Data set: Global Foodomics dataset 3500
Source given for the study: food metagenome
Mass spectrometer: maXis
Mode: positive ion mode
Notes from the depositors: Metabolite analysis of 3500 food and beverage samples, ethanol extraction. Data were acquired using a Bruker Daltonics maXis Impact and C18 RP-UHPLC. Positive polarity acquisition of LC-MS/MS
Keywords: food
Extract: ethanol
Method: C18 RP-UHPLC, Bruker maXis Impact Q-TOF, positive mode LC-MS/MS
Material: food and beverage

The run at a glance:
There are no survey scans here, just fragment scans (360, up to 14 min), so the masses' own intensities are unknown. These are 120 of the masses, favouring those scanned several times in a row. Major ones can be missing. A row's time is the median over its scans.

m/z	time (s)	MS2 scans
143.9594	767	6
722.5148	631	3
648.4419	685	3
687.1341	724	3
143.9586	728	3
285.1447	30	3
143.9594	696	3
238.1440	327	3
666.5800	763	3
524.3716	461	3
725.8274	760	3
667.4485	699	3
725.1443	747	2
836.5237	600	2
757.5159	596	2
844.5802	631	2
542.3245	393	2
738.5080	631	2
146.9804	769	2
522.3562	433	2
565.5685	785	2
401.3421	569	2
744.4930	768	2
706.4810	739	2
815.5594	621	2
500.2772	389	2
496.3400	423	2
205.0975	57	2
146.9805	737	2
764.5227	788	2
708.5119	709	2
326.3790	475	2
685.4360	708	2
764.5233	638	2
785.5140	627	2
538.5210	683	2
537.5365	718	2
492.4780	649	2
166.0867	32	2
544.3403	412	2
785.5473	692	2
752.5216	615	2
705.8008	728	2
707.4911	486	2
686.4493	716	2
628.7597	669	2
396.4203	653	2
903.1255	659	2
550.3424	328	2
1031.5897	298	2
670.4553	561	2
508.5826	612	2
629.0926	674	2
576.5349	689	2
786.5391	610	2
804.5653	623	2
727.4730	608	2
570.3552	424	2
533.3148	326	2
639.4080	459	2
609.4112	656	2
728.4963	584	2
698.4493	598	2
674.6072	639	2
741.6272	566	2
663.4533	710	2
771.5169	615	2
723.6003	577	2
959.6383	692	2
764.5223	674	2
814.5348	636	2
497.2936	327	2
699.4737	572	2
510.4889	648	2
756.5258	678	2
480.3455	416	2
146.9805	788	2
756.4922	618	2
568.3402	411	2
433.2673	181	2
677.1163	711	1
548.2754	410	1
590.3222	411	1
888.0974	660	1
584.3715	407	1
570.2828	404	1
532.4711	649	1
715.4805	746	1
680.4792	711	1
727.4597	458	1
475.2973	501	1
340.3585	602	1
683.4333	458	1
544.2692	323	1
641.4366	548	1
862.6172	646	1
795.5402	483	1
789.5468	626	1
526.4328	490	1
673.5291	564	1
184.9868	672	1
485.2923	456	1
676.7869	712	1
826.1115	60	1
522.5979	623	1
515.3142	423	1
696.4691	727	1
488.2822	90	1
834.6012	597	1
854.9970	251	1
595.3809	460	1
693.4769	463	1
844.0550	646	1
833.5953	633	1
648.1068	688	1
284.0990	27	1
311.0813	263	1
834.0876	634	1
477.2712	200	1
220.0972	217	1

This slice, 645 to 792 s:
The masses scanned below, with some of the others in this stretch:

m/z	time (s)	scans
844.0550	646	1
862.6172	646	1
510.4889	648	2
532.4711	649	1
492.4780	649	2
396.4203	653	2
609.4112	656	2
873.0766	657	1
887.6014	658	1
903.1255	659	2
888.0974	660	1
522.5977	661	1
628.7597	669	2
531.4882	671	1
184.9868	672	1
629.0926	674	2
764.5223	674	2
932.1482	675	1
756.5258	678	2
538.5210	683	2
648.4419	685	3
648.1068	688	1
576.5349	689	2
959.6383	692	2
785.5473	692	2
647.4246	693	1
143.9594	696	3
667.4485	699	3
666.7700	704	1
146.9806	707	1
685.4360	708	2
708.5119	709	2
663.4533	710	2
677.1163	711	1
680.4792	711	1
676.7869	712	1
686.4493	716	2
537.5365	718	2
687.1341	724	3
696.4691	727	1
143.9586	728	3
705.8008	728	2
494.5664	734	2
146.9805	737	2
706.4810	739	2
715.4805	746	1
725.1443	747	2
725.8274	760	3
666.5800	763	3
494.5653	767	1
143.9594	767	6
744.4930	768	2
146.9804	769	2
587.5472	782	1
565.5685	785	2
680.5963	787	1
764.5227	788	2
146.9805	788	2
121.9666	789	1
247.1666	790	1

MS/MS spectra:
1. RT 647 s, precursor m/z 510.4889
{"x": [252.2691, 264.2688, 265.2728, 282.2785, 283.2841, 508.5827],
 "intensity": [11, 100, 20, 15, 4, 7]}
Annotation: The fragments point to ceramide: Cer 18:1;O2/14:0, C32H63NO3, [M+H]+. Double-bond positions are not determined.
Peak formulas, by exact mass:
252.2691 = C17H34N+
264.2688 = C18H34N+

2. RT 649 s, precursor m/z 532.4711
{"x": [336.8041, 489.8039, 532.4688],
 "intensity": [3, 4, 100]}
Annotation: Comes out with scan 1, and together they fit one molecule, C32H63NO3, as [M+H]+ there and [M+Na]+ here. The ion is then C32H63NNaO3+.

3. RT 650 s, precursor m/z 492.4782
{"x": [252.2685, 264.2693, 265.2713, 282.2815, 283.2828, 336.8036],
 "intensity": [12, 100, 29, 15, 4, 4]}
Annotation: Appears at about the same time as scan 1, and together they fit one molecule, C32H63NO3, as [M+H]+ there and [M+H-H2O]+ here. Level 3: Cer 18:1;O2/14:0 | C32H63NO3 | [M+H-H2O]+.
Peak formulas, by exact mass:
264.2693 = C18H34N+

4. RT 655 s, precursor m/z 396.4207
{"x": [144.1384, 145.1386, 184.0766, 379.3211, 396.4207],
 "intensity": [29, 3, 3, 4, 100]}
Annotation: Best ion formula, uncertain: C26H54NO+. (p = 0.84).
Candidates for C26H53NO [M+H]+, with the chance of each:
0.33 N-octadecyloctanamide, CCCCCCCCCCCCCCCCCCNC(=O)CCCCCCC
0.03 2,3-dimethyl-N-octadecylhexanamide, CCCCCCCCCCCCCCCCCCNC(=O)C(C)C(C)CCC
0.64 none of these
Peak formulas, by exact mass:
144.1384 = C8H18NO+
396.4207 = precursor

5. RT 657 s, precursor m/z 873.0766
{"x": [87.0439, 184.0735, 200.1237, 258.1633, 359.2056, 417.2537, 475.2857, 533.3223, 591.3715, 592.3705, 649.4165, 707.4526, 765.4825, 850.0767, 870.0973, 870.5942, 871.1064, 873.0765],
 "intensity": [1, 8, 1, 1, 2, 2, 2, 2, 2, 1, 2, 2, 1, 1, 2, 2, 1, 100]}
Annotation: By mass alone: 87.0439 C4H7O2+.

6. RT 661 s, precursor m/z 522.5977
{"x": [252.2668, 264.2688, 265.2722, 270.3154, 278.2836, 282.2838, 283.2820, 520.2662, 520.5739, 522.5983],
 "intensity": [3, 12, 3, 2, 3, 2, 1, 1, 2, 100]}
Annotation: Ion formula C36H76N+; adduct and structure open. A better scan would help confirm this.

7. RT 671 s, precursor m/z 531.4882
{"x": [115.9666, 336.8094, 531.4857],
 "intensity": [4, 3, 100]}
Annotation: Best ion formula, uncertain: C32H64N2NaO2+. This ion alone may not settle the call.

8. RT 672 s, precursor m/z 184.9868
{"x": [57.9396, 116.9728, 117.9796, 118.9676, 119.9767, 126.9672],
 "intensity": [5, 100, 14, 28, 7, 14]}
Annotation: Likely inorganic or metal-containing ion. (p = 0.80)

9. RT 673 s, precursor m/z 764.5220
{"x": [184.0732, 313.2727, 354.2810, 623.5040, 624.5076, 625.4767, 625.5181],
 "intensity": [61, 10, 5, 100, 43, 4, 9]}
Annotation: Ion formula C43H75NO8P+; adduct and structure open. (p = 0.99).
Peak formulas, by exact mass:
354.2810 = C24H36NO+
625.4767 = C40H66O3P+

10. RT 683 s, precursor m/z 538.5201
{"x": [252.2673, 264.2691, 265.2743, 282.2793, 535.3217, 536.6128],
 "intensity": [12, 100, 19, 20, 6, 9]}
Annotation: Level 3: Cer 18:1;O2/16:0 | C34H67NO3 | [M+H]+.
Peak formulas, by exact mass:
264.2691 = C18H34N+
282.2793 = C18H36NO+

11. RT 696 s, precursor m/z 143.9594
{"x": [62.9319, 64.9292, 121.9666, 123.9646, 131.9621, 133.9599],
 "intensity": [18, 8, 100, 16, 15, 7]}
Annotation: Likely inorganic or metal-containing ion. (p = 0.80)

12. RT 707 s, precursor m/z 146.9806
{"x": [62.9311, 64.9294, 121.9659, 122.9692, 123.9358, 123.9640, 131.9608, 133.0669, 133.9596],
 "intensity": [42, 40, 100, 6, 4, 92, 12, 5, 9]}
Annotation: Likely inorganic or metal-containing ion. (p = 0.80)

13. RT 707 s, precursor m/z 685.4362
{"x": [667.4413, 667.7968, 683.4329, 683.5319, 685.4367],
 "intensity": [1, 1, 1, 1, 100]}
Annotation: Ion formula C42H63NaO4P+; adduct and structure open. This ion alone may not settle the call.

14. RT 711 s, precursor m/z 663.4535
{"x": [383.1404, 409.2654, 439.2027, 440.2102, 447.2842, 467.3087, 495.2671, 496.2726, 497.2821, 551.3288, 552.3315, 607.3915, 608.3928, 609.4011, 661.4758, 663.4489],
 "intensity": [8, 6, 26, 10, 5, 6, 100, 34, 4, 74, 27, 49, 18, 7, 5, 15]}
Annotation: Level 2: Tris(2,4-di-tert-butylphenyl)phosphate | C42H63O4P | [M+H]+ | CC(C)(C)c1ccc(OP(=O)(Oc2ccc(C(C)(C)C)cc2C(C)(C)C)Oc2ccc(C(C)(C)C)cc2C(C)(C)C)c(C(C)(C)C)c1.
Peak formulas, by exact mass:
495.2671 = C30H40O4P+
551.3288 = C34H48O4P+
607.3915 = C38H56O4P+ (C4H8 lost)
663.4489 = precursor

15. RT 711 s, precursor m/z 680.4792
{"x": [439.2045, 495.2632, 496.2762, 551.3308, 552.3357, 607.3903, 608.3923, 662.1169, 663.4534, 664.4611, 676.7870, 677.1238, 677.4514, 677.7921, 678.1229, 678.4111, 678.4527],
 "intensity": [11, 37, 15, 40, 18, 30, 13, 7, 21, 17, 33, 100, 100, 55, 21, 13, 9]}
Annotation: Appears at about the same time as scan 14, and together they fit one molecule, C42H63O4P, as [M+H]+ there and [M+NH4]+ here. So this ion is probably C42H67NO4P+.

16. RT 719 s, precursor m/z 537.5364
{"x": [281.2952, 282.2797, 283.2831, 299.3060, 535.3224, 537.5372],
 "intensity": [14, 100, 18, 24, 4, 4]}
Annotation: [M+H]+ of C34H68N2O2; a weak lead is N-[2-(hexadecanoylamino)ethyl]hexadecanamide, CCCCCCCCCCCCCCCC(=O)NCCNC(=O)CCCCCCCCCCCCCCC or something close to it. (p = 0.68).
Peak formulas, by exact mass:
281.2952 = C18H37N2+
282.2797 = C18H36NO+
299.3060 = C18H39N2O+
537.5372 = precursor

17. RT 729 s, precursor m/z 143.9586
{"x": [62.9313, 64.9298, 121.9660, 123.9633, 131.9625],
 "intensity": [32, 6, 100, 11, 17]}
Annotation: Likely inorganic or metal-containing ion. (p = 0.80)

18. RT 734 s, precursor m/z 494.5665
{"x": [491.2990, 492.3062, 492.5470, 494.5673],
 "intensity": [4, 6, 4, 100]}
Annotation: Best ion formula, uncertain: C34H72N+.

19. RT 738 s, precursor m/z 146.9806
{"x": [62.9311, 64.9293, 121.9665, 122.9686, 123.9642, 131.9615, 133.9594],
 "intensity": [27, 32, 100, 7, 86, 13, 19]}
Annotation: Likely inorganic or metal-containing ion. (p = 0.80)

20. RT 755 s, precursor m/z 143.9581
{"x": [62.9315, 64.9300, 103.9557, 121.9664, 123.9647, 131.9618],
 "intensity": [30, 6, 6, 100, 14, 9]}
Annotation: Likely inorganic or metal-containing ion. (p = 0.80)

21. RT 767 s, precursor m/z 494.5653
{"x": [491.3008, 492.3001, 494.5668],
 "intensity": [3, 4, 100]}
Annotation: Best ion formula, uncertain: C34H72N+. A better scan would help confirm this.

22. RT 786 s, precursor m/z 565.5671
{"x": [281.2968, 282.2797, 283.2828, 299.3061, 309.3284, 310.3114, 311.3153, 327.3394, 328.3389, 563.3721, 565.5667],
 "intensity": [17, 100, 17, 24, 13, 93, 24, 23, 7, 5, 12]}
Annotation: [M+H]+ of C36H72N2O2; a weak lead is N-[2-(hexadecanoylamino)ethyl]octadecanamide, CCCCCCCCCCCCCCCCCC(=O)NCCNC(=O)CCCCCCCCCCCCCCC or something close to it. (p = 0.56).
Peak formulas, by exact mass:
281.2968 = C18H37N2+
282.2797 = C18H36NO+
299.3061 = C18H39N2O+
309.3284 = C20H41N2+
310.3114 = C20H40NO+
327.3394 = C20H43N2O+
565.5667 = precursor

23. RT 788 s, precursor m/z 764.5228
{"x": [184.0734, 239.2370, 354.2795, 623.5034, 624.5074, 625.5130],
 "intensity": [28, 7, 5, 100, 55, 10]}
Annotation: Ion formula C43H75NO8P+; adduct and structure open.

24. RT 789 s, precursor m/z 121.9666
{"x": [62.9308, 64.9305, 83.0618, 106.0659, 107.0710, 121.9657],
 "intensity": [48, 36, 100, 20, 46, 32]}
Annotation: Likely inorganic or metal-containing ion. (p = 0.80)

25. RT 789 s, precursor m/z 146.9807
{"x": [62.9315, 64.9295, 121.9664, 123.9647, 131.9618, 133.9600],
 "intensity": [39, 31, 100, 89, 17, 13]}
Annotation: Likely inorganic or metal-containing ion. (p = 0.80)

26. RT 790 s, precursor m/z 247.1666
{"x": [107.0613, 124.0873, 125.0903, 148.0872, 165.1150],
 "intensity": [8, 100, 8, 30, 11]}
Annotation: Best ion formula, uncertain: C12H19N6+. (p = 0.74).
Peak formulas, by exact mass:
107.0613 = C6H7N2+
124.0873 = C6H10N3+
148.0872 = C8H10N3+ (C4H9N3 lost)
165.1150 = C8H13N4+ (C4H6N2 lost)

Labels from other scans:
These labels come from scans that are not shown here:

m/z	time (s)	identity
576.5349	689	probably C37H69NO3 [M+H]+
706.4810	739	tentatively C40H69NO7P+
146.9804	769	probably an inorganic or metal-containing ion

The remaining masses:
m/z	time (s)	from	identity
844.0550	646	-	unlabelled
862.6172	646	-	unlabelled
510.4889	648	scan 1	Cer 18:1;O2/14:0, C32H63NO3 [M+H]+
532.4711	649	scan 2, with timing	probably [M+Na]+ of the molecule that gives 510.4889 (Cer 18:1;O2/14:0)
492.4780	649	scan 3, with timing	probably [M+H-H2O]+ of the molecule that gives 510.4889 (Cer 18:1;O2/14:0)
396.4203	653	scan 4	tentatively C26H54NO+
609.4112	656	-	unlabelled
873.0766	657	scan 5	unlabelled
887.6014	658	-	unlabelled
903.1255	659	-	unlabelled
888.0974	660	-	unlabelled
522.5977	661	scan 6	probably C36H76N+
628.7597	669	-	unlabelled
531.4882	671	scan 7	tentatively C32H64N2NaO2+
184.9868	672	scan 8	probably an inorganic or metal-containing ion
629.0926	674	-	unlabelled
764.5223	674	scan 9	C43H75NO8P+
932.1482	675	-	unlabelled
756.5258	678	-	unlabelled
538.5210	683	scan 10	Cer 18:1;O2/16:0, C34H67NO3 [M+H]+
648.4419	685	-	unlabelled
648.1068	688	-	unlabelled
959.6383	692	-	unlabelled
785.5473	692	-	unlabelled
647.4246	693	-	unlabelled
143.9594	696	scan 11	probably an inorganic or metal-containing ion
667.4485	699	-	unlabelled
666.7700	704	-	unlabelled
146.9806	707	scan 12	probably an inorganic or metal-containing ion
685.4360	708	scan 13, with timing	probably [M+Na]+ of the molecule that gives 663.4533 (putatively Tris(2,4-di-tert-butylphenyl)phosphate), usually a lab contaminant
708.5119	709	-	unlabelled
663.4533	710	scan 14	putatively Tris(2,4-di-tert-butylphenyl)phosphate, C42H63O4P [M+H]+, usually a lab contaminant
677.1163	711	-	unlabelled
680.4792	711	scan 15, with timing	probably [M+NH4]+ of the molecule that gives 663.4533 (putatively Tris(2,4-di-tert-butylphenyl)phosphate), usually a lab contaminant
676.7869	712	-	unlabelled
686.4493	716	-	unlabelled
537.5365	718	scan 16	tentatively N-[2-(hexadecanoylamino)ethyl]hexadecanamide or an isomer, C34H68N2O2 [M+H]+, usually a lab contaminant
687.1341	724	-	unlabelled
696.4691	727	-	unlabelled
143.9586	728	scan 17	probably an inorganic or metal-containing ion
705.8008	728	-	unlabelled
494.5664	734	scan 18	tentatively C34H72N+
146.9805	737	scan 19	probably an inorganic or metal-containing ion
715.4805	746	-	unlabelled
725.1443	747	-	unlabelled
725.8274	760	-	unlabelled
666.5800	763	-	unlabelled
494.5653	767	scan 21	tentatively C34H72N+
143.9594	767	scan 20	probably an inorganic or metal-containing ion
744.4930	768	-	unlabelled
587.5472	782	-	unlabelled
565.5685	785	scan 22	tentatively N-[2-(hexadecanoylamino)ethyl]octadecanamide or an isomer, C36H72N2O2 [M+H]+, usually a lab contaminant
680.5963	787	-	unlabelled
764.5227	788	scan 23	probably C43H75NO8P+
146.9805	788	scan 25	probably an inorganic or metal-containing ion
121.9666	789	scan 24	probably an inorganic or metal-containing ion
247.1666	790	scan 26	tentatively C12H19N6+

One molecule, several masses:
- At 648 s, 3 masses probably come from one molecule, Cer 18:1;O2/14:0 (C32H63NO3): 510.4889 [M+H]+, 532.4711 [M+Na]+ and 492.4780 [M+H-H2O]+.
- At 710 s, 3 masses probably come from one molecule, putatively Tris(2,4-di-tert-butylphenyl)phosphate (C42H63O4P), usually a lab contaminant: 663.4533 [M+H]+, 685.4360 [M+Na]+ and 680.4792 [M+NH4]+.